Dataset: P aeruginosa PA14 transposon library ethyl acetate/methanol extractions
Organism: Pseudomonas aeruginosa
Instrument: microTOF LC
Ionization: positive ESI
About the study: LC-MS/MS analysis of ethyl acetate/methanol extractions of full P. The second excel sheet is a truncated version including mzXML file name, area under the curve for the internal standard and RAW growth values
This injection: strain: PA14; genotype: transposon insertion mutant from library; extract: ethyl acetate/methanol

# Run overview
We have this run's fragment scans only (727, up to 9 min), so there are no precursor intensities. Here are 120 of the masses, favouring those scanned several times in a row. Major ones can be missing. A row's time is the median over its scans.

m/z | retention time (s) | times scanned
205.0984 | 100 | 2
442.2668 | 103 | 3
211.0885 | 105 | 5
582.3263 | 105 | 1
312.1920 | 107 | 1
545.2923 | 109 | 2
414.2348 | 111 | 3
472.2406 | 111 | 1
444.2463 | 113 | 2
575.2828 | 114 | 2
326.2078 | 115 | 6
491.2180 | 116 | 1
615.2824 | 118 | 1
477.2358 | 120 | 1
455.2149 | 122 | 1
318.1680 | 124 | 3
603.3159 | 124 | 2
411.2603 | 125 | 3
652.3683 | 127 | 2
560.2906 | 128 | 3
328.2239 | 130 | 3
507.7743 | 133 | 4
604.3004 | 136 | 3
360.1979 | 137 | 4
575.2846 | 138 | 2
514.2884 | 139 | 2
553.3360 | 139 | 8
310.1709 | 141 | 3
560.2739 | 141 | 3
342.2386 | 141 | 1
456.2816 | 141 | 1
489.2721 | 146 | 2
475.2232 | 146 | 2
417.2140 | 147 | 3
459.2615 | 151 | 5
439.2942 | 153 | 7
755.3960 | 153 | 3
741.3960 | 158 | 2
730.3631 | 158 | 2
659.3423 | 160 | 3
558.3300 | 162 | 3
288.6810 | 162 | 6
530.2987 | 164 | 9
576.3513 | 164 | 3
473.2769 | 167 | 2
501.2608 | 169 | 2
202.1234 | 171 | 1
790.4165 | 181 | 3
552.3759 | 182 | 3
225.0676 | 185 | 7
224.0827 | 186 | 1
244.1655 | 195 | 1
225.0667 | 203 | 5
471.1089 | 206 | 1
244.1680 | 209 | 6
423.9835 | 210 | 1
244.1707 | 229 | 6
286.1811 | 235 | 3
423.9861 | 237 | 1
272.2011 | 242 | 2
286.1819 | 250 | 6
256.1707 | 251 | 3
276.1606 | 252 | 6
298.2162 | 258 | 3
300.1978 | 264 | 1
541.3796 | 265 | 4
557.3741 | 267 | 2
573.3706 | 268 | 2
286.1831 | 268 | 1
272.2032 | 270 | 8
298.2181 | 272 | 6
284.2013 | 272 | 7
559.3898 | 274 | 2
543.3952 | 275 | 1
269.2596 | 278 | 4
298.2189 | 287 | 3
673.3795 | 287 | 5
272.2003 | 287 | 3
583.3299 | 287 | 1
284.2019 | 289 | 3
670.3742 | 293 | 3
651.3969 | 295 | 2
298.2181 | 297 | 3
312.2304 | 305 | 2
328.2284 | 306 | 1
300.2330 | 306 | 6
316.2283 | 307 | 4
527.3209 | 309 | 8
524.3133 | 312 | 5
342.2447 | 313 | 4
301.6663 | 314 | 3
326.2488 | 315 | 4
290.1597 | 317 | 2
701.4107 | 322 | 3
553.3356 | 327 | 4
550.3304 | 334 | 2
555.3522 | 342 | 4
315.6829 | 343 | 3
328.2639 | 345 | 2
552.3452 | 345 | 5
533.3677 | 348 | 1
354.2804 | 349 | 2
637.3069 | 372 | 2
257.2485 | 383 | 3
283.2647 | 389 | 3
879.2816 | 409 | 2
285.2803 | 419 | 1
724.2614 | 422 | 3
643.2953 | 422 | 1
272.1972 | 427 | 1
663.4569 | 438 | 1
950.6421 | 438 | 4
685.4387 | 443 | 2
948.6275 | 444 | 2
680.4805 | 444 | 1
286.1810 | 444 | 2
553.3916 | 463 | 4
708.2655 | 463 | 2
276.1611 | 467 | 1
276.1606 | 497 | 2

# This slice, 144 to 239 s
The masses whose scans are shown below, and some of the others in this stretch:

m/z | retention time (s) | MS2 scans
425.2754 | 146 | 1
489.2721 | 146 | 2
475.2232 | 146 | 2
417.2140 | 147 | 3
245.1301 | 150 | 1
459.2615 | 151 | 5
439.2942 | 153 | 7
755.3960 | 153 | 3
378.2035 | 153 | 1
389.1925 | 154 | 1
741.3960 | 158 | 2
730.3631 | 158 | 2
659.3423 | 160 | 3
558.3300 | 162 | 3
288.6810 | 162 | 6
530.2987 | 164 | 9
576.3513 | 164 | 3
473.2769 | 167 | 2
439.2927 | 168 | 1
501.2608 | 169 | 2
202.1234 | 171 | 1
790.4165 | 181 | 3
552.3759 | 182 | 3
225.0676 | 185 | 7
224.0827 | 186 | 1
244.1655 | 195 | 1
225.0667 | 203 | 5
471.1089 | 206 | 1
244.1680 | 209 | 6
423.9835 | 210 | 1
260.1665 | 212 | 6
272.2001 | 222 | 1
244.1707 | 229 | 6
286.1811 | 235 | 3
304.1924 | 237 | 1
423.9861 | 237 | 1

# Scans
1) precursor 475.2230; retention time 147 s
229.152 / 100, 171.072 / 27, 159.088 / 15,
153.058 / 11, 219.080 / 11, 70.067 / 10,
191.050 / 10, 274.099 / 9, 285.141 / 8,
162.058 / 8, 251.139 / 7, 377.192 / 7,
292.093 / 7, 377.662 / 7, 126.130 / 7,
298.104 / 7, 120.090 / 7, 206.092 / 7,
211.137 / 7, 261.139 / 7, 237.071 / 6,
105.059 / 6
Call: Likely formula C20H34N4O7S ([M+H]+, ion C20H35N4O7S+). A better scan would help confirm this.
Annotated peaks: 292.093 C10H18N3O5S+; 251.139 C13H19N2O3+; 229.152 C11H21N2O3+; 206.092 C10H12N3O2+; 162.058 C6H12NO2S+; 159.088 C5H11N4O2+; 153.058 C5H13O3S+; 126.130 C8H16N+; 70.067 C4H8N+

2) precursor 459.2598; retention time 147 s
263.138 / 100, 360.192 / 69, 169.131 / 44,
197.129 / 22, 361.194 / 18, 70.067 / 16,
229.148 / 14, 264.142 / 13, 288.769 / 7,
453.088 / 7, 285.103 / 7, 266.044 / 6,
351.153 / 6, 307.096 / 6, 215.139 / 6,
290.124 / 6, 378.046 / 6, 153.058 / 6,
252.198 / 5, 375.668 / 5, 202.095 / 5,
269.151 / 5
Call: Likely formula C24H34N4O5 ([M+H]+, ion C24H35N4O5+).
Chance of each structure for C24H34N4O5 [M+H]+: CC(C)C(N)C(=O)N1CCCC1C(=O)N1CCCC1C(=O)NC(Cc1ccccc1)C(=O)O (in silico) 0.11; CC(C)C(NC(=O)C1CCCN1)C(=O)N1CCCC1C(=O)NC(Cc1ccccc1)C(=O)O (in silico) 0.06; CC(C)C(N)C(=O)N1CCCC1C(=O)NC(Cc1ccccc1)C(=O)N1CCCC1C(=O)O (in silico) 0.03; not listed 0.80
Annotated peaks: 360.192 C19H26N3O4+ (C5H9NO lost); 263.138 C14H19N2O3+; 252.198 C15H26NO2+; 215.139 C10H19N2O3+; 197.129 C10H17N2O2+; 70.067 C4H8N+

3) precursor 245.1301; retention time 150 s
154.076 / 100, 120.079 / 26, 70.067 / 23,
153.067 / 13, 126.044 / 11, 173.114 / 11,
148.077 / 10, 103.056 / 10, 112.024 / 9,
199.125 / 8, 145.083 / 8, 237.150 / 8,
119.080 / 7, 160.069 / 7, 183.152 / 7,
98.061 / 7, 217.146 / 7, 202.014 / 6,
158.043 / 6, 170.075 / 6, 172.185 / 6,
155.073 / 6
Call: Tentatively cyclo(L-Phe-D-Pro), O=C1NC(Cc2ccccc2)C(=O)N2CCCC12 or a related isomer (C14H16N2O2, [M+H]+). Likely class: Carboxylic acids and derivatives.
Chance of each structure for C14H16N2O2 [M+H]+: cyclo(L-Phe-D-Pro), O=C1NC(Cc2ccccc2)C(=O)N2CCCC12 0.39; not listed 0.61
Annotated peaks: 199.125 C13H15N2+ (CH2O2 lost); 153.067 C7H9N2O2+ (C7H8 lost); 148.077 C9H10NO+ (C5H7NO lost); 120.079 C8H10N+; 119.080 C4H11N2O2+; 98.061 C5H8NO+; 70.067 C4H8N+

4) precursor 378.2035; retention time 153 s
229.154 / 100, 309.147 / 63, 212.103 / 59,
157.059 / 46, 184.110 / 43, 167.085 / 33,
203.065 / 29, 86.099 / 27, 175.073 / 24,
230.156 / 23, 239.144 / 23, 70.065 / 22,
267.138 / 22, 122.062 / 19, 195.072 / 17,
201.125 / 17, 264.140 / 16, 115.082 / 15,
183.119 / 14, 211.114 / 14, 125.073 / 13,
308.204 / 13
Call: Tentative composition C19H28N3O5+. A better scan would help confirm this.
Annotated peaks: 309.147 C15H21N2O5+ (C4H7N lost); 267.138 C18H19O2+; 264.140 C18H18NO+; 239.144 C17H19O+; 229.154 C11H21N2O3+; 212.103 C9H14N3O3+; 211.114 C15H15O+; 203.065 C7H11N2O5+; 183.119 C14H15+; 175.073 C6H11N2O4+; 167.085 C13H11+; 157.059 C6H9N2O3+; 122.062 C7H8NO+; 70.065 C4H8N+

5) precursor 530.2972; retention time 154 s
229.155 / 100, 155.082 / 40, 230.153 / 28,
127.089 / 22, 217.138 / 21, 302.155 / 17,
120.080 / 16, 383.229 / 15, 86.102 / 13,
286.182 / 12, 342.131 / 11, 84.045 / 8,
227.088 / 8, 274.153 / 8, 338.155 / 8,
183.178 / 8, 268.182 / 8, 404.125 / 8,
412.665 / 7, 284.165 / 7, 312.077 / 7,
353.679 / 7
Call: Tentative composition C27H40N5O6+.
Chance of each structure for C27H39N5O6 [M+H]+: CCC(C)C(NC(=O)C1CCCN1C(=O)C(Cc1ccccc1)NC(=O)C1CCCN1C(=O)CN)C(=O)O 0.12; CC=C(NC(=O)C(C)N)C(=O)NC(Cc1ccccc1)C(=O)N1CCCC1C(=O)NC(CC(C)C)C(=O)O (in silico) 0.05; CC(C)CC(NC(=O)C1CCCN1C(=O)C(Cc1ccccc1)NC(=O)C1CCCN1C(=O)CN)C(=O)O 0.04; not listed 0.79
Annotated peaks: 342.131 C19H20NO5+; 338.155 C24H20NO+; 286.182 C18H24NO2+; 284.165 C18H22NO2+; 268.182 C17H22N3+; 230.153 C15H20NO+; 229.155 C11H21N2O3+; 227.088 C18H11+; 155.082 C7H11N2O2+; 120.080 C8H10N+; 84.045 C4H6NO+

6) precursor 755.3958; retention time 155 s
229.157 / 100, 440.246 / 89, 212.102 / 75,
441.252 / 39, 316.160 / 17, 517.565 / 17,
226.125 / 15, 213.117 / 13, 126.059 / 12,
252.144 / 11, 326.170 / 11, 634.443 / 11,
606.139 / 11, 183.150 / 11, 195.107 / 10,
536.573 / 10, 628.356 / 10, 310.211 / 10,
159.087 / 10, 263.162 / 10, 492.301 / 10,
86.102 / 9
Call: Likely formula C33H54N8O12 ([M+H]+, ion C33H55N8O12+). A better scan would help confirm this.
Annotated peaks: 212.102 C9H14N3O3+; 183.150 C10H19N2O+; 159.087 C5H11N4O2+

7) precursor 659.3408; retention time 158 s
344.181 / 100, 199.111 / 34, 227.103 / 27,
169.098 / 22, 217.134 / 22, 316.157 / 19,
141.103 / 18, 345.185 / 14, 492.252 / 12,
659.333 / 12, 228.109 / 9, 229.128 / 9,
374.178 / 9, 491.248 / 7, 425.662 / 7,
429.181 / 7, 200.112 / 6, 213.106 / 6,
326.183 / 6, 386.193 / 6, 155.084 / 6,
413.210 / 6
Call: Tentative composition C32H47N6O9+. A better scan would help confirm this.
Chance of each structure for C32H46N6O9 [M+H]+: CC(N)C(=O)N1CCCC1C(=O)NC(Cc1ccccc1)C(=O)N1CCCC1C(=O)NC(CCC(=O)O)C(=O)NC(C(=O)O)C(C)C (in silico) 0.13; not listed 0.87
Annotated peaks: 659.333 precursor; 492.252 C28H34N3O5+; 429.181 C21H25N4O6+; 229.128 C9H17N4O3+; 217.134 C13H17N2O+; 199.111 C14H15O+; 169.098 C8H13N2O2+; 155.084 C12H11+; 141.103 C7H13N2O+

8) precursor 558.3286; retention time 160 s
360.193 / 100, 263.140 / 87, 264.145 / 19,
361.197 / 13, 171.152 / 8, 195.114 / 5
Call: [M+H]+ of C29H43N5O6; probably CC(C)C(N)C(=O)NC(C(=O)N1CCCC1C(=O)N1CCCC1C(=O)NC(Cc1ccccc1)C(=O)O)C(C)C or a near isomer. Likely class: Polypeptides.
Annotated peaks: 360.193 C19H26N3O4+; 195.114 C10H15N2O2+

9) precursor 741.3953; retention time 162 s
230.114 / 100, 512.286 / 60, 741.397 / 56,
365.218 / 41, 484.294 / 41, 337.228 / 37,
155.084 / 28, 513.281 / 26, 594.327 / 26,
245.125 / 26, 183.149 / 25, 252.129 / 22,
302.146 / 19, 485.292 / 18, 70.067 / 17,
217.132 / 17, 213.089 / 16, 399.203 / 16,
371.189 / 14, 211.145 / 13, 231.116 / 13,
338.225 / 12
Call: Tentatively CCC(C)C(NC(=O)C1CCCN1C(=O)CNC(=O)C1CCCN1C(=O)C(N)Cc1ccccc1)C(=O)N1CCCC1C(=O)NC(CC(N)=O)C(=O)O or a related isomer (C36H52N8O9, [M+H]+).
Annotated peaks: 741.397 precursor; 252.129 C7H18N5O5+; 211.145 C11H19N2O2+; 183.149 C10H19N2O+; 155.084 C12H11+; 70.067 C4H8N+

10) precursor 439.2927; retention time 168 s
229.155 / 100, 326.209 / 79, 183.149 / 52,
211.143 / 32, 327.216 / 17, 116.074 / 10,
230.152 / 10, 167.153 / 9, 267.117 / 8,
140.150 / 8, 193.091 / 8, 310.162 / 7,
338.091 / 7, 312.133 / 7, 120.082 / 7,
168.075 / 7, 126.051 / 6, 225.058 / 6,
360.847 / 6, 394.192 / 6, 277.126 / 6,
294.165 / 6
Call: Tentative composition C22H39N4O5+.
Chance of each structure for C22H38N4O5 [M+H]+: CC(C)CC(N)C(=O)N1CCCC1C(=O)N1CCCC1C(=O)NC(CC(C)C)C(=O)O 0.06; CCC(C)C(N)C(=O)N1CCCC1C(=O)N1CCCC1C(=O)NC(C(=O)O)C(C)CC (in silico) 0.04; CCC(C)C(N)C(=O)N1CCCC1C(=O)N1CCCC1C(=O)NC(CC(C)C)C(=O)O (in silico) 0.03; not listed 0.87
Annotated peaks: 310.162 C16H24NO5+; 229.155 C11H21N2O3+; 211.143 C11H19N2O2+; 193.091 C5H13N4O4+; 183.149 C10H19N2O+; 168.075 C7H10N3O2+; 167.153 C10H19N2+; 120.082 C8H10N+

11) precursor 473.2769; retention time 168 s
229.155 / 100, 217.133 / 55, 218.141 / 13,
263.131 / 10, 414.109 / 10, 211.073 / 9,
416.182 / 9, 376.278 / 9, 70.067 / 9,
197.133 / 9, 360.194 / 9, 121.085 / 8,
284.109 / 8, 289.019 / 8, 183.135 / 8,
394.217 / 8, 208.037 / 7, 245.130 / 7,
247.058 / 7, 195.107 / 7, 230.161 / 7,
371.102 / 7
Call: Likely formula C25H36N4O5 ([M+H]+, ion C25H37N4O5+). Likely class: Polypeptides. A better scan would help confirm this.
Chance of each structure for C25H36N4O5 [M+H]+: CCC(C)C(NC(=O)C1CCCN1C(=O)C(Cc1ccccc1)NC(=O)C1CCCN1)C(=O)O (in silico) 0.17; CC(C)CC(NC(=O)C1CCCN1C(=O)C(Cc1ccccc1)NC(=O)C1CCCN1)C(=O)O (in silico) 0.03; not listed 0.80
Annotated peaks: 394.217 C23H28N3O3+; 247.058 C13H11O5+; 229.155 C11H21N2O3+; 217.133 C13H17N2O+; 197.133 C15H17+; 195.107 C5H15N4O4+; 121.085 C5H13O3+; 70.067 C4H8N+

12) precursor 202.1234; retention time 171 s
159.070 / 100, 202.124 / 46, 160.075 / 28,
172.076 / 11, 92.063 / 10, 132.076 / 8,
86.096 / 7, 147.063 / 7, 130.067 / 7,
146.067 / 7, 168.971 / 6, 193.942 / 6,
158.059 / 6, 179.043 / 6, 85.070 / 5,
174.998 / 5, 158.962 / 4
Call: Tentative composition C13H16NO+. Much of the strong signal is not assigned to this ion.

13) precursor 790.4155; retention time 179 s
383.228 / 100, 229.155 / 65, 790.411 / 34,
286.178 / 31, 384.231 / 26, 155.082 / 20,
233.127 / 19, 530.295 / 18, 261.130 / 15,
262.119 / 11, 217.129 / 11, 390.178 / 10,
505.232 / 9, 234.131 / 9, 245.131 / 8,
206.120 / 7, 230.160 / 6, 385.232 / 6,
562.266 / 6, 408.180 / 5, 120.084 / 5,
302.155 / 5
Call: Tentatively CCC(C)C(NC(=O)C1CCCN1C(=O)CNC(=O)C1CCCN1C(=O)C(Cc1ccccc1)NC(=O)C1CCCN1C(=O)C(N)Cc1ccc(O)cc1)C(=O)O or a related isomer (C41H55N7O9, [M+H]+).
Annotated peaks: 790.411 precursor; 262.119 C13H16N3O3+; 229.155 C11H21N2O3+; 217.129 C8H17N4O3+; 155.082 C7H11N2O2+

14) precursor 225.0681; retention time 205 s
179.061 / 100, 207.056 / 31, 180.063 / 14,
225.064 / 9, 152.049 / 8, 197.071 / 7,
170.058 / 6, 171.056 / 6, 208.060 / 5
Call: [M+H]+ of C13H8N2O2: phenazine-1-carboxylic acid, O=C(O)c1cccc2nc3ccccc3nc12. Likely class: Diazanaphthalenes.
Chance of each structure for C13H8N2O2 [M+H]+: phenazine-1-carboxylic acid, O=C(O)c1cccc2nc3ccccc3nc12 0.96; not listed 0.04
Annotated peaks: 225.064 precursor; 207.056 C13H7N2O+ (H2O lost); 197.071 C12H9N2O+ (CO lost); 179.061 C12H7N2+ (CH2O2 lost); 171.056 C10H7N2O+ (C3H2O lost); 152.049 C11H6N+ (C2H3NO2 lost)

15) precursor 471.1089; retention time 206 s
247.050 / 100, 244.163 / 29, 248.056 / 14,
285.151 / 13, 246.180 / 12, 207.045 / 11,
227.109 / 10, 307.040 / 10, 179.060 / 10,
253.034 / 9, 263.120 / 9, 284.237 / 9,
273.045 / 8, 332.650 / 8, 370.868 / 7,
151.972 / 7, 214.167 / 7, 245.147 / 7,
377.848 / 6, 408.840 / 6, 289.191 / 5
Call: Elutes with scan 14, and together they fit one molecule, C13H8N2O2, as [M+H]+ there and [2M+Na]+ here. That would make the ion C26H16N4NaO4+.

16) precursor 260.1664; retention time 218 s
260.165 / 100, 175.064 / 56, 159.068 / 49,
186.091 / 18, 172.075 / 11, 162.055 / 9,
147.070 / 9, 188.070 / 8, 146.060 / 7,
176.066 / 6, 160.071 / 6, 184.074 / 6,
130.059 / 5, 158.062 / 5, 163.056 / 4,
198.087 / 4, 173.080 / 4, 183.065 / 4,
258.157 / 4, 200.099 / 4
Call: Probably not a sample metabolite as such: calcium adduct ion, CaC15H26N+.

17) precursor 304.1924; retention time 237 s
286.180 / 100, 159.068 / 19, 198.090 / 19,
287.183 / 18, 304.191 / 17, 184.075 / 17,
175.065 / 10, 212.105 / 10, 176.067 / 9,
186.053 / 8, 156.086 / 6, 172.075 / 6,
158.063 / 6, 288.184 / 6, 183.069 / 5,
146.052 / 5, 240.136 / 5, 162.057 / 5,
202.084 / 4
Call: Tentative composition C18H26NO3+.
Annotated peaks: 304.191 precursor; 286.180 C18H24NO2+ (H2O lost); 240.136 C16H18NO+; 202.084 C12H12NO2+; 172.075 C11H10NO+; 162.057 C9H8NO2+

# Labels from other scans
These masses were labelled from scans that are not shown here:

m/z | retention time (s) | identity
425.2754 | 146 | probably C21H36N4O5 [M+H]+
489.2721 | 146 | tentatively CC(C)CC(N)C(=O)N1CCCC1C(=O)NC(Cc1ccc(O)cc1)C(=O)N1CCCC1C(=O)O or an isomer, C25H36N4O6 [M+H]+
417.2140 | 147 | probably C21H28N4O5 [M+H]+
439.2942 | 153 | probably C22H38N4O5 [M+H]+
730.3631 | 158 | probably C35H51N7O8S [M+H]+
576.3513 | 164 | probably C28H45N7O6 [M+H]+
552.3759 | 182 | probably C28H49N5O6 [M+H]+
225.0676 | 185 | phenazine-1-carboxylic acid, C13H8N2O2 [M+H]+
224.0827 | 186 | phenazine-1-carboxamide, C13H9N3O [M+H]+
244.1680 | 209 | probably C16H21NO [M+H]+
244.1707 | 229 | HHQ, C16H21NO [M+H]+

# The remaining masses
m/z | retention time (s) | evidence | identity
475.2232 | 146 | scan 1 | probably C20H34N4O7S [M+H]+
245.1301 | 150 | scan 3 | tentatively cyclo(L-Phe-D-Pro) or an isomer, C14H16N2O2 [M+H]+
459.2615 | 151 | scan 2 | probably C24H34N4O5 [M+H]+
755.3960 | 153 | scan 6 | probably C33H54N8O12 [M+H]+
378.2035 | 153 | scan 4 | tentatively C19H28N3O5+
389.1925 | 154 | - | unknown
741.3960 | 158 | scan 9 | tentatively CCC(C)C(NC(=O)C1CCCN1C(=O)CNC(=O)C1CCCN1C(=O)C(N)Cc1ccccc1)C(=O)N1CCCC1C(=O)NC(CC(N)=O)C(=O)O or an isomer, C36H52N8O9 [M+H]+
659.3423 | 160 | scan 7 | tentatively C32H47N6O9+
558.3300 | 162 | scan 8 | likely CC(C)C(N)C(=O)NC(C(=O)N1CCCC1C(=O)N1CCCC1C(=O)NC(Cc1ccccc1)C(=O)O)C(C)C or an isomer, C29H43N5O6 [M+H]+
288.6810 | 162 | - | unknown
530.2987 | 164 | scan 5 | tentatively C27H40N5O6+
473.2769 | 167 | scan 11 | probably C25H36N4O5 [M+H]+
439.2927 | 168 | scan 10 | tentatively C22H39N4O5+
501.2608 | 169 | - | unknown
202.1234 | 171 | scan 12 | tentatively C13H16NO+ (the spectrum may be mixed)
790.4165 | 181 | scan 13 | tentatively CCC(C)C(NC(=O)C1CCCN1C(=O)CNC(=O)C1CCCN1C(=O)C(Cc1ccccc1)NC(=O)C1CCCN1C(=O)C(N)Cc1ccc(O)cc1)C(=O)O or an isomer, C41H55N7O9 [M+H]+
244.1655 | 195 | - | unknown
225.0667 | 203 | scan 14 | phenazine-1-carboxylic acid, C13H8N2O2 [M+H]+
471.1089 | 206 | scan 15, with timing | probably [2M+Na]+ of the molecule that gives 225.0667 (phenazine-1-carboxylic acid)
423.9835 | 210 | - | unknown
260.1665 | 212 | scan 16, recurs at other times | probably a calcium adduct ion (perhaps background, or a peak's tail)
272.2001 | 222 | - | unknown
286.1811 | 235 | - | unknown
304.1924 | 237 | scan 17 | tentatively C18H26NO3+
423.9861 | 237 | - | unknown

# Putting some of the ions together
- At 203 s, 2 masses probably come from one molecule, phenazine-1-carboxylic acid (C13H8N2O2): 225.0667 [M+H]+ and 471.1089 [2M+Na]+.